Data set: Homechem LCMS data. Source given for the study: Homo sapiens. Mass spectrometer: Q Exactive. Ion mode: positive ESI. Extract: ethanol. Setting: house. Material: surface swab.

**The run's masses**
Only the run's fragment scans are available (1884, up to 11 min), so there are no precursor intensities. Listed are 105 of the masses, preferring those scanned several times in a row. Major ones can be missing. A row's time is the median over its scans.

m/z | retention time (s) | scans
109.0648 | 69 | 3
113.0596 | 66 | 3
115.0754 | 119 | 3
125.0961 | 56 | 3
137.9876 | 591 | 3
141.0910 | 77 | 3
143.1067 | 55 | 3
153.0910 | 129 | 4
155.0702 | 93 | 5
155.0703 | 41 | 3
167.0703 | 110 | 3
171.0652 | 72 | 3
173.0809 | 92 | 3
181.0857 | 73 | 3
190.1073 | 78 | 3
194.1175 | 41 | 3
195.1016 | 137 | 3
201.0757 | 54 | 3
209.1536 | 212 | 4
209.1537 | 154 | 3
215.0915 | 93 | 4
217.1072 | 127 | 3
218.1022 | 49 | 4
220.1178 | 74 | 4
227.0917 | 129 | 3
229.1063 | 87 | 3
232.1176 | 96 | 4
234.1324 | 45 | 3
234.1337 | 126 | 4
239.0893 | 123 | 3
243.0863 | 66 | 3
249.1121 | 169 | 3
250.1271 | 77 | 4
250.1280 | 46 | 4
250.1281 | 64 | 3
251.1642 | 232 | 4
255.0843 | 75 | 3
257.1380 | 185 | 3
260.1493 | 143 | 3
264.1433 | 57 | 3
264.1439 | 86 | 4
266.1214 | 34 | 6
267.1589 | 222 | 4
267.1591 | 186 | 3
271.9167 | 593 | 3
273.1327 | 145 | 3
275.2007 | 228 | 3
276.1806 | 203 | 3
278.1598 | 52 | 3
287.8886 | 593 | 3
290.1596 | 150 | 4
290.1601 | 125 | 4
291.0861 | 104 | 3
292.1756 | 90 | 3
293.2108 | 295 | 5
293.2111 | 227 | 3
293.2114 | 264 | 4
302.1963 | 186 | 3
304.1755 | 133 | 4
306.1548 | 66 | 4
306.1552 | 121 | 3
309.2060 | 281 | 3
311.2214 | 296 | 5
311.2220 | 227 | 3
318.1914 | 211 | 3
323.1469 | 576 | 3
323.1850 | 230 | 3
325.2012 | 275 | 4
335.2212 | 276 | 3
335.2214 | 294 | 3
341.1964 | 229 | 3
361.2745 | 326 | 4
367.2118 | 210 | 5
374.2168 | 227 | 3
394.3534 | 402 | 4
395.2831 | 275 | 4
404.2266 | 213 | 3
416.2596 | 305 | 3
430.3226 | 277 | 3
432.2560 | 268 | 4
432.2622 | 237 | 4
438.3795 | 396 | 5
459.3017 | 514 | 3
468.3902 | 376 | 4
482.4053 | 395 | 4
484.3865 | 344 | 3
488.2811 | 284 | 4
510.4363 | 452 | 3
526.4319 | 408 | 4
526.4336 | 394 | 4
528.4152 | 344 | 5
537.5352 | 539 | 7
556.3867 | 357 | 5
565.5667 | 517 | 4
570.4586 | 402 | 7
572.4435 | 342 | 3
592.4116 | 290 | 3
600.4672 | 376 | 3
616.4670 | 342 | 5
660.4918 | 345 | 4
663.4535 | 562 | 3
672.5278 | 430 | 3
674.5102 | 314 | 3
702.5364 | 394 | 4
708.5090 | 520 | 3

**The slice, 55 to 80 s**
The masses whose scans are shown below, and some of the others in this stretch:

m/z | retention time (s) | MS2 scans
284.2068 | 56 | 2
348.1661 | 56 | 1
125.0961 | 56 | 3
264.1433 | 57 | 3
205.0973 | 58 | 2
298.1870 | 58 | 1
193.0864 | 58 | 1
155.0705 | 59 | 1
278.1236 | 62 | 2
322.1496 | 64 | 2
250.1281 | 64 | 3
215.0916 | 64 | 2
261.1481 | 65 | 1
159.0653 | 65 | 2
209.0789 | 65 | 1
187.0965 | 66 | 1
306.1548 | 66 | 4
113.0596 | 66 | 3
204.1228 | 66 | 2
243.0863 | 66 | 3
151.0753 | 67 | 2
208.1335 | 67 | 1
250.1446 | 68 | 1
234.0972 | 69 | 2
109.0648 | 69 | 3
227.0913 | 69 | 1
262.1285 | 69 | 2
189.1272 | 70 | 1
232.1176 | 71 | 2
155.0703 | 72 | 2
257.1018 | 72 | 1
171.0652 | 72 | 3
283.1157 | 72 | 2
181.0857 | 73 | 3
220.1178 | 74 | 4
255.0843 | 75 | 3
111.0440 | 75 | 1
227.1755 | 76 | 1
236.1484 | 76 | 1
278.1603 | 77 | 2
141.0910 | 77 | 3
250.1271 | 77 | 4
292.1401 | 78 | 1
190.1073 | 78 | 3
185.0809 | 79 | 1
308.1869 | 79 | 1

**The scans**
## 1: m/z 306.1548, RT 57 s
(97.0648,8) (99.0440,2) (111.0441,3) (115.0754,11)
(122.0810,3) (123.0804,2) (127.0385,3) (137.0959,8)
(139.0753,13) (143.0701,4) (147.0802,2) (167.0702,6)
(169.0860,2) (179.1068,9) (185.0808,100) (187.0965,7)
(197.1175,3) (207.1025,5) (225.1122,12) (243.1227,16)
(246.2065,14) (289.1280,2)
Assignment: Ion C13H24NO7+, likely [M+NH4]+ of C13H20O7; structure open.
Peak formulas, by exact mass: 97.0648: C6H9O+; 115.0754: C6H11O2+; 137.0959: C9H13O+; 139.0753: C8H11O2+; 143.0701: C7H11O3+; 167.0702: C9H11O3+; 179.1068: C11H15O2+; 185.0808: C9H13O4+; 187.0965: C9H15O4+; 207.1025: C12H15O3+; 225.1122: C12H17O4+; 243.1227: C12H19O5+ (CH5NO2 lost)

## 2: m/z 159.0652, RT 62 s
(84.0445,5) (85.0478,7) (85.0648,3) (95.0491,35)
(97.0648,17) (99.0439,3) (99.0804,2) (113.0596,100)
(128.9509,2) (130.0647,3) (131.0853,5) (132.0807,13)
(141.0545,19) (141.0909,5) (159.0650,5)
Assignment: Composition C7H11O4+; not identified further.
Peak formulas, by exact mass: 95.0491: C6H7O+ (CH2O2 + H2O lost); 97.0648: C6H9O+ (CH2O3 lost); 113.0596: C6H9O2+ (CH2O2 lost); 141.0545: C7H9O3+ (H2O lost); 159.0650: precursor

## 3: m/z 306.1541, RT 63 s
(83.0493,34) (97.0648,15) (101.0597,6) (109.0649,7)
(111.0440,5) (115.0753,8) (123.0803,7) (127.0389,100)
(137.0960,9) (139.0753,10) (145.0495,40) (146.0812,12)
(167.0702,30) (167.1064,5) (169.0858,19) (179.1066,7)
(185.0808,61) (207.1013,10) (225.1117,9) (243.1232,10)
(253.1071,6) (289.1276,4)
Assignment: Ion C13H24NO7+, likely [M+NH4]+ of C13H20O7; structure open.
Peak formulas, by exact mass: 83.0493: C5H7O+; 97.0648: C6H9O+; 101.0597: C5H9O2+; 109.0649: C7H9O+; 111.0440: C6H7O2+; 115.0753: C6H11O2+; 127.0389: C6H7O3+; 137.0960: C9H13O+; 139.0753: C8H11O2+; 145.0495: C6H9O4+; 167.0702: C9H11O3+; 167.1064: C10H15O2+; 169.0858: C9H13O3+; 179.1066: C11H15O2+; 185.0808: C9H13O4+; 207.1013: C12H15O3+; 225.1117: C12H17O4+; 243.1232: C12H19O5+ (CH5NO2 lost); 253.1071: C13H17O5+ (2 H2O + NH3 lost); 289.1276: C13H21O7+ (NH3 lost)

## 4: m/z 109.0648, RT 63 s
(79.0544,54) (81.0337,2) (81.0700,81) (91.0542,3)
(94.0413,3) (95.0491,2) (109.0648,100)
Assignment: Composition C7H9O+; not identified further.
Peak formulas, by exact mass: 79.0544: C6H7+ (CH2O lost); 81.0700: C6H9+ (CO lost); 109.0648: precursor

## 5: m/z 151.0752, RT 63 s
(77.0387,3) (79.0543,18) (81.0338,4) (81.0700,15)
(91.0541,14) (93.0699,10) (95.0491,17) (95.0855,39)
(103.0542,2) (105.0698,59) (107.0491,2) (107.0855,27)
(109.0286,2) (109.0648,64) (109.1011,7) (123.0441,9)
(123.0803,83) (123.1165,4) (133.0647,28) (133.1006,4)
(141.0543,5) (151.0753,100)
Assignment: Composition C9H11O2+; not identified further.
Peak formulas, by exact mass: 79.0543: C6H7+ (C3H4O2 lost); 81.0338: C5H5O+ (C4H6O lost); 81.0700: C6H9+ (C3H2O2 lost); 91.0541: C7H7+ (C2H4O2 lost); 93.0699: C7H9+ (C2H2O2 lost); 95.0491: C6H7O+ (C3H4O lost); 95.0855: C7H11+ (C2O2 lost); 105.0698: C8H9+ (CH2O2 lost); 107.0855: C8H11+ (CO2 lost); 109.0648: C7H9O+ (C2H2O lost); 123.0441: C7H7O2+ (C2H4 lost); 133.0647: C9H9O+ (H2O lost); 151.0753: precursor

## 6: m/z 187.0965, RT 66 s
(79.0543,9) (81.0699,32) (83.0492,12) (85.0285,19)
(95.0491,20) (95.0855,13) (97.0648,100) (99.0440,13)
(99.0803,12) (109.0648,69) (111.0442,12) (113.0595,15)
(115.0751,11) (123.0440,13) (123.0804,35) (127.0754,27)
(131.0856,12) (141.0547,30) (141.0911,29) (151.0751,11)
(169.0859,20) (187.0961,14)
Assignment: Composition C9H15O4+; not identified further.
Peak formulas, by exact mass: 79.0543: C6H7+; 81.0699: C6H9+; 83.0492: C5H7O+; 85.0285: C4H5O2+; 95.0491: C6H7O+ (C3H8O3 lost); 95.0855: C7H11+ (C2H4O4 lost); 97.0648: C6H9O+ (C3H6O3 lost); 99.0440: C5H7O2+ (C4H8O2 lost); 99.0803: C6H11O+ (C3H4O3 lost); 109.0648: C7H9O+ (C2H6O3 lost); 111.0442: C6H7O2+ (C3H8O2 lost); 113.0595: C6H9O2+ (C3H6O2 lost); 115.0751: C6H11O2+ (C3H4O2 lost); 123.0440: C7H7O2+; 127.0754: C7H11O2+ (C2H4O2 lost); 141.0547: C7H9O3+ (C2H6O lost); 141.0911: C8H13O2+ (CH2O2 lost); 151.0751: C9H11O2+ (2 H2O lost); 169.0859: C9H13O3+ (H2O lost); 187.0961: precursor

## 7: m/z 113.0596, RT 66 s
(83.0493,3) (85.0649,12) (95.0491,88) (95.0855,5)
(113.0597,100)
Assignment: Composition C6H9O2+; not identified further.
Peak formulas, by exact mass: 85.0649: C5H9O+ (CO lost); 95.0491: C6H7O+ (H2O lost); 113.0597: precursor

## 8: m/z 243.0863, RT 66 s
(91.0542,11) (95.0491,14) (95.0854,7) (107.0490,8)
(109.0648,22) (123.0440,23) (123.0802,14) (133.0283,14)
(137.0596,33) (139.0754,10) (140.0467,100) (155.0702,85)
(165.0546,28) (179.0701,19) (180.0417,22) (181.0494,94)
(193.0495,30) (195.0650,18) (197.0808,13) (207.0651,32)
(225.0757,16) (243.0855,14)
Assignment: Composition C11H15O6+; not identified further. Class: Organooxygen compounds.
Peak formulas, by exact mass: 91.0542: C7H7+; 95.0491: C6H7O+; 95.0854: C7H11+; 107.0490: C7H7O+; 109.0648: C7H9O+; 123.0440: C7H7O2+; 133.0283: C8H5O2+; 137.0596: C8H9O2+; 139.0754: C8H11O2+; 140.0467: C7H8O3+•; 155.0702: C8H11O3+ (C3H4O3 lost); 165.0546: C9H9O3+ (C2H6O3 lost); 179.0701: C10H11O3+ (CH2O2 + H2O lost); 180.0417: C9H8O4+•; 181.0494: C9H9O4+ (C2H6O2 lost); 193.0495: C10H9O4+; 195.0650: C10H11O4+ (CH4O2 lost); 197.0808: C10H13O4+ (CH2O2 lost); 207.0651: C11H11O4+ (2 H2O lost); 225.0757: C11H13O5+ (H2O lost); 243.0855: precursor

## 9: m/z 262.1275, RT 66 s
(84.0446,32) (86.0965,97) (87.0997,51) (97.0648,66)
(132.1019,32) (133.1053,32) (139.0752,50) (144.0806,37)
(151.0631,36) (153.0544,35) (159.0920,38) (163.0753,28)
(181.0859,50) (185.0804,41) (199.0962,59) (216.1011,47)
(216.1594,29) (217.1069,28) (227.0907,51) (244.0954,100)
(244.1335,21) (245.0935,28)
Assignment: Best ion formula, uncertain: C11H20NO6+. This scan alone may not settle the call.
Peak formulas, by exact mass: 84.0446: C4H6NO+; 86.0965: C5H12N+; 97.0648: C6H9O+; 132.1019: C6H14NO2+; 139.0752: C8H11O2+; 144.0806: C10H10N+; 151.0631: C8H9NO2+•; 153.0544: C8H9O3+; 163.0753: C10H11O2+; 181.0859: C10H13O3+; 185.0804: C9H13O4+ (C2H7NO2 lost); 199.0962: C10H15O4+ (CH5NO2 lost); 217.1069: C10H17O5+ (CH3NO lost); 227.0907: C11H15O5+ (H2O + NH3 lost)

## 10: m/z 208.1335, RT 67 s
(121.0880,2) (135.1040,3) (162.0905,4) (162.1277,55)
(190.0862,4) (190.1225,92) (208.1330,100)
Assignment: Composition C12H18NO2+; not identified further.
Peak formulas, by exact mass: 162.0905: C10H12NO+ (C2H6O lost); 162.1277: C11H16N+ (CH2O2 lost); 190.1225: C12H16NO+ (H2O lost); 208.1330: precursor

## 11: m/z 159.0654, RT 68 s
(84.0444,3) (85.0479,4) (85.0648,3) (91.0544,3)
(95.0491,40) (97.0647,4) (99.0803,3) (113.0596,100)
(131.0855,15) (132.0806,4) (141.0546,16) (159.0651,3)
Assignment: Composition C7H11O4+; not identified further.
Peak formulas, by exact mass: 95.0491: C6H7O+ (CH2O2 + H2O lost); 113.0596: C6H9O2+ (CH2O2 lost); 141.0546: C7H9O3+ (H2O lost); 159.0651: precursor

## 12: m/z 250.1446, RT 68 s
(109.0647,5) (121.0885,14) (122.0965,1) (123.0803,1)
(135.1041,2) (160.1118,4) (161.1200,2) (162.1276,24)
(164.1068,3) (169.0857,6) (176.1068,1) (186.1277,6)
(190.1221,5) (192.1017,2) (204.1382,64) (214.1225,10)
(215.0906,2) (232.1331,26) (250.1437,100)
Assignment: Composition C14H20NO3+; not identified further.
Peak formulas, by exact mass: 109.0647: C7H9O+; 160.1118: C11H14N+ (C3H6O3 lost); 162.1276: C11H16N+ (C3H4O3 lost); 164.1068: C10H14NO+ (C4H6O2 lost); 169.0857: C9H13O3+ (C5H7N lost); 186.1277: C13H16N+ (CH2O2 + H2O lost); 190.1221: C12H16NO+ (C2H4O2 lost); 204.1382: C13H18NO+ (CH2O2 lost); 214.1225: C14H16NO+ (2 H2O lost); 232.1331: C14H18NO2+ (H2O lost); 250.1437: precursor

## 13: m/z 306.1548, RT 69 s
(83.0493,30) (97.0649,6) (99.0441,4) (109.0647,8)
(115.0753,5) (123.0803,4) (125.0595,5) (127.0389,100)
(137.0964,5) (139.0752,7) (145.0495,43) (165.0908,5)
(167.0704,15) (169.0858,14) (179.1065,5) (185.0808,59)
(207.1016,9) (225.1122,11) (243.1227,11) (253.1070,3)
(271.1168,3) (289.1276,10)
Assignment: Ion C13H24NO7+, likely [M+NH4]+ of C13H20O7; structure open.
Peak formulas, by exact mass: 83.0493: C5H7O+; 97.0649: C6H9O+; 99.0441: C5H7O2+; 109.0647: C7H9O+; 115.0753: C6H11O2+; 125.0595: C7H9O2+; 127.0389: C6H7O3+; 137.0964: C9H13O+; 139.0752: C8H11O2+; 145.0495: C6H9O4+; 165.0908: C10H13O2+; 167.0704: C9H11O3+; 169.0858: C9H13O3+; 179.1065: C11H15O2+; 185.0808: C9H13O4+; 207.1016: C12H15O3+; 225.1122: C12H17O4+; 243.1227: C12H19O5+ (CH5NO2 lost); 289.1276: C13H21O7+ (NH3 lost)

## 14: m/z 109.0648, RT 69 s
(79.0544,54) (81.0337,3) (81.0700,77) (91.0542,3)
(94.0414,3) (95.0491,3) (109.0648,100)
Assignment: Composition C7H9O+; not identified further.
Peak formulas, by exact mass: 79.0544: C6H7+ (CH2O lost); 81.0700: C6H9+ (CO lost); 91.0542: C7H7+ (H2O lost); 109.0648: precursor

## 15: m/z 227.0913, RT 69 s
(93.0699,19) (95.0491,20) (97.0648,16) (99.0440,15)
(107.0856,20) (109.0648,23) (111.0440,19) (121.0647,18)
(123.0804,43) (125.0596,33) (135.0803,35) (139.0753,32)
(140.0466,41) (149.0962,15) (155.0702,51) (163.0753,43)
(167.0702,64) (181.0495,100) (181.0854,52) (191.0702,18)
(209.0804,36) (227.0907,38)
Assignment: Composition C11H15O5+; not identified further.
Peak formulas, by exact mass: 93.0699: C7H9+; 95.0491: C6H7O+; 97.0648: C6H9O+; 99.0440: C5H7O2+; 107.0856: C8H11+; 109.0648: C7H9O+; 111.0440: C6H7O2+; 121.0647: C8H9O+; 125.0596: C7H9O2+; 135.0803: C9H11O+ (C2H4O4 lost); 139.0753: C8H11O2+ (C3H4O3 lost); 140.0466: C7H8O3+•; 149.0962: C10H13O+ (CH2O4 lost); 155.0702: C8H11O3+ (C3H4O2 lost); 163.0753: C10H11O2+ (CH2O2 + H2O lost); 167.0702: C9H11O3+ (C2H4O2 lost); 181.0495: C9H9O4+ (C2H6O lost); 181.0854: C10H13O3+ (CH2O2 lost); 191.0702: C11H11O3+ (2 H2O lost); 209.0804: C11H13O4+ (H2O lost); 227.0907: precursor

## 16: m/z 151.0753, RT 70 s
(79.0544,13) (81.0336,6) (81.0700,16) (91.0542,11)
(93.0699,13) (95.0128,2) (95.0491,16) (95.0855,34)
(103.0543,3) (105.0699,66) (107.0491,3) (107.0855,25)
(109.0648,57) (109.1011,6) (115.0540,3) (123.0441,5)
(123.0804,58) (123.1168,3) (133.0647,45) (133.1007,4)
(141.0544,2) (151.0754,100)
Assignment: Composition C9H11O2+; not identified further.
Peak formulas, by exact mass: 79.0544: C6H7+ (C3H4O2 lost); 81.0336: C5H5O+ (C4H6O lost); 81.0700: C6H9+ (C3H2O2 lost); 91.0542: C7H7+ (C2H4O2 lost); 93.0699: C7H9+ (C2H2O2 lost); 95.0491: C6H7O+ (C3H4O lost); 95.0855: C7H11+ (C2O2 lost); 103.0543: C8H7+ (CH4O2 lost); 105.0699: C8H9+ (CH2O2 lost); 107.0491: C7H7O+ (C2H4O lost); 107.0855: C8H11+ (CO2 lost); 109.0648: C7H9O+ (C2H2O lost); 115.0540: C9H7+ (2 H2O lost); 123.0441: C7H7O2+ (C2H4 lost); 133.0647: C9H9O+ (H2O lost); 151.0754: precursor

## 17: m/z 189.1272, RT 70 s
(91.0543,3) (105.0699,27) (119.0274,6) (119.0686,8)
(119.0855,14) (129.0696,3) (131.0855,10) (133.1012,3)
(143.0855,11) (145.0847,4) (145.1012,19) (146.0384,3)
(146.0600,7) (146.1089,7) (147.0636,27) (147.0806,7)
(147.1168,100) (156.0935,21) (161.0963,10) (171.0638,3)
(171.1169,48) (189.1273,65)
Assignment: Composition C13H17O+; not identified further.
Peak formulas, by exact mass: 105.0699: C8H9+ (C5H8O lost); 119.0855: C9H11+ (C4H6O lost); 131.0855: C10H11+ (C3H6O lost); 143.0855: C11H11+ (C2H6O lost); 145.1012: C11H13+ (C2H4O lost); 147.0806: C10H11O+ (C3H6 lost); 147.1168: C11H15+ (C2H2O lost); 156.0935: C12H12+•; 161.0963: C11H13O+ (C2H4 lost); 171.1169: C13H15+ (H2O lost); 189.1273: precursor

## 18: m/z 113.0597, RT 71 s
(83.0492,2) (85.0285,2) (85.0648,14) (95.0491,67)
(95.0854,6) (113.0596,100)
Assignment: Composition C6H9O2+; not identified further.
Peak formulas, by exact mass: 85.0648: C5H9O+ (CO lost); 95.0491: C6H7O+ (H2O lost); 113.0596: precursor

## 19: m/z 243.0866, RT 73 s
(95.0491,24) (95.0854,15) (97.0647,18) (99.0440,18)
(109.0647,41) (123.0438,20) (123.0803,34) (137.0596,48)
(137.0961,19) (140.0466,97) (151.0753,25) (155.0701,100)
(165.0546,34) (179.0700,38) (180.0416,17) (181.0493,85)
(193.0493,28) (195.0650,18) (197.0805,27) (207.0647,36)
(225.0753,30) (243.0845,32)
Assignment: Composition C11H15O6+; not identified further. Class: Organooxygen compounds.
Peak formulas, by exact mass: 95.0491: C6H7O+; 95.0854: C7H11+; 97.0647: C6H9O+; 99.0440: C5H7O2+; 109.0647: C7H9O+; 123.0438: C7H7O2+; 137.0596: C8H9O2+; 137.0961: C9H13O+; 140.0466: C7H8O3+•; 151.0753: C9H11O2+ (C2H4O4 lost); 155.0701: C8H11O3+ (C3H4O3 lost); 165.0546: C9H9O3+ (C2H6O3 lost); 179.0700: C10H11O3+ (CH2O2 + H2O lost); 180.0416: C9H8O4+•; 181.0493: C9H9O4+ (C2H6O2 lost); 193.0493: C10H9O4+; 195.0650: C10H11O4+ (CH4O2 lost); 197.0805: C10H13O4+ (CH2O2 lost); 207.0647: C11H11O4+ (2 H2O lost); 225.0753: C11H13O5+ (H2O lost); 243.0845: precursor

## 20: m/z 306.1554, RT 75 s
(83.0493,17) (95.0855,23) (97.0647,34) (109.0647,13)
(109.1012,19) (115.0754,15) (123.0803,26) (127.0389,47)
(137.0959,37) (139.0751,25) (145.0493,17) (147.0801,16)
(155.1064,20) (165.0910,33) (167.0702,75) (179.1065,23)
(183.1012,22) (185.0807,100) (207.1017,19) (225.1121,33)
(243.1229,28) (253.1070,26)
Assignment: Ion C13H24NO7+, likely [M+NH4]+ of C13H20O7; structure open.
Peak formulas, by exact mass: 83.0493: C5H7O+; 95.0855: C7H11+; 97.0647: C6H9O+; 109.0647: C7H9O+; 109.1012: C8H13+; 115.0754: C6H11O2+; 127.0389: C6H7O3+; 137.0959: C9H13O+; 139.0751: C8H11O2+; 145.0493: C6H9O4+; 147.0801: C10H11O+; 155.1064: C9H15O2+; 165.0910: C10H13O2+; 167.0702: C9H11O3+; 179.1065: C11H15O2+; 183.1012: C10H15O3+; 185.0807: C9H13O4+; 207.1017: C12H15O3+; 225.1121: C12H17O4+; 243.1229: C12H19O5+ (CH5NO2 lost); 253.1070: C13H17O5+ (2 H2O + NH3 lost)

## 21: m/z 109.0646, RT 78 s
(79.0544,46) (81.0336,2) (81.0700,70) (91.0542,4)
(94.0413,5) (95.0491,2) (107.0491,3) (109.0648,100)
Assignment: Composition C7H9O+; not identified further.
Peak formulas, by exact mass: 79.0544: C6H7+ (CH2O lost); 81.0700: C6H9+ (CO lost); 91.0542: C7H7+ (H2O lost); 109.0648: precursor

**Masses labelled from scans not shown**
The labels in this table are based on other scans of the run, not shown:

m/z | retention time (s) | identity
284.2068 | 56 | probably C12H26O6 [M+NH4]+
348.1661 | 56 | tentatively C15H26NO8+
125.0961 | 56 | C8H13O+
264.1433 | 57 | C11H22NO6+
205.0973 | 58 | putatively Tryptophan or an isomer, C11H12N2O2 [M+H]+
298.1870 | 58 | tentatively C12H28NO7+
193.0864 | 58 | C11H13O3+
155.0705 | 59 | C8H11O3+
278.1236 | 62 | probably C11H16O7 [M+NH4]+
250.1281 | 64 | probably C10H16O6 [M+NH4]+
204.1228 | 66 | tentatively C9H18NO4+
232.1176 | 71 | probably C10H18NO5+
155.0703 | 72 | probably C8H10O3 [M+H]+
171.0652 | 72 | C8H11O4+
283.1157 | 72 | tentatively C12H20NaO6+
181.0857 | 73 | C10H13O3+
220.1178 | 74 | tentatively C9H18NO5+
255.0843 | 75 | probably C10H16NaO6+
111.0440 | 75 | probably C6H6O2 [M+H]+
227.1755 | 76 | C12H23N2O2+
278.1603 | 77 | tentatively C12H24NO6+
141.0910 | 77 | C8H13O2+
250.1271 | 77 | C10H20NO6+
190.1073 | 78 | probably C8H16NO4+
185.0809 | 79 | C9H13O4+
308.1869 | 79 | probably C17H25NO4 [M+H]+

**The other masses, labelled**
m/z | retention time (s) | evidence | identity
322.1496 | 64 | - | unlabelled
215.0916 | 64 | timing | probably [M+H-H2O]+ of the molecule that gives 250.1281 (C10H16O6)
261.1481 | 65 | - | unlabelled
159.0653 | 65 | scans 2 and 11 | C7H11O4+
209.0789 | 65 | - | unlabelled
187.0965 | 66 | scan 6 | C9H15O4+
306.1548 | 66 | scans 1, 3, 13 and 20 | probably C13H20O7 [M+NH4]+
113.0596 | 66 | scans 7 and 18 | C6H9O2+
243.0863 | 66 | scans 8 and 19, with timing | probably [M+H-H2O]+ of the molecule that gives 278.1236 (C11H16O7)
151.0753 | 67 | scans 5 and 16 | C9H11O2+
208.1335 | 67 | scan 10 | C12H18NO2+
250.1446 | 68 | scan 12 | C14H20NO3+
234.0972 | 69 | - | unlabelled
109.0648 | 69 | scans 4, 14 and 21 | C7H9O+
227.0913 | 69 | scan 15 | C11H15O5+
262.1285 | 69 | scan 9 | tentatively C11H20NO6+
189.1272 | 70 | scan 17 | C13H17O+
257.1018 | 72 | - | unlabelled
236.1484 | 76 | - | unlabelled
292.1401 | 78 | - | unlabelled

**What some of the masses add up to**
- At 62 s, 2 masses probably come from one molecule, C11H16O7: 278.1236 [M+NH4]+ and 243.0863 [M+H-H2O]+.
- At 64 s, 2 masses probably come from one molecule, C10H16O6: 250.1281 [M+NH4]+ and 215.0916 [M+H-H2O]+.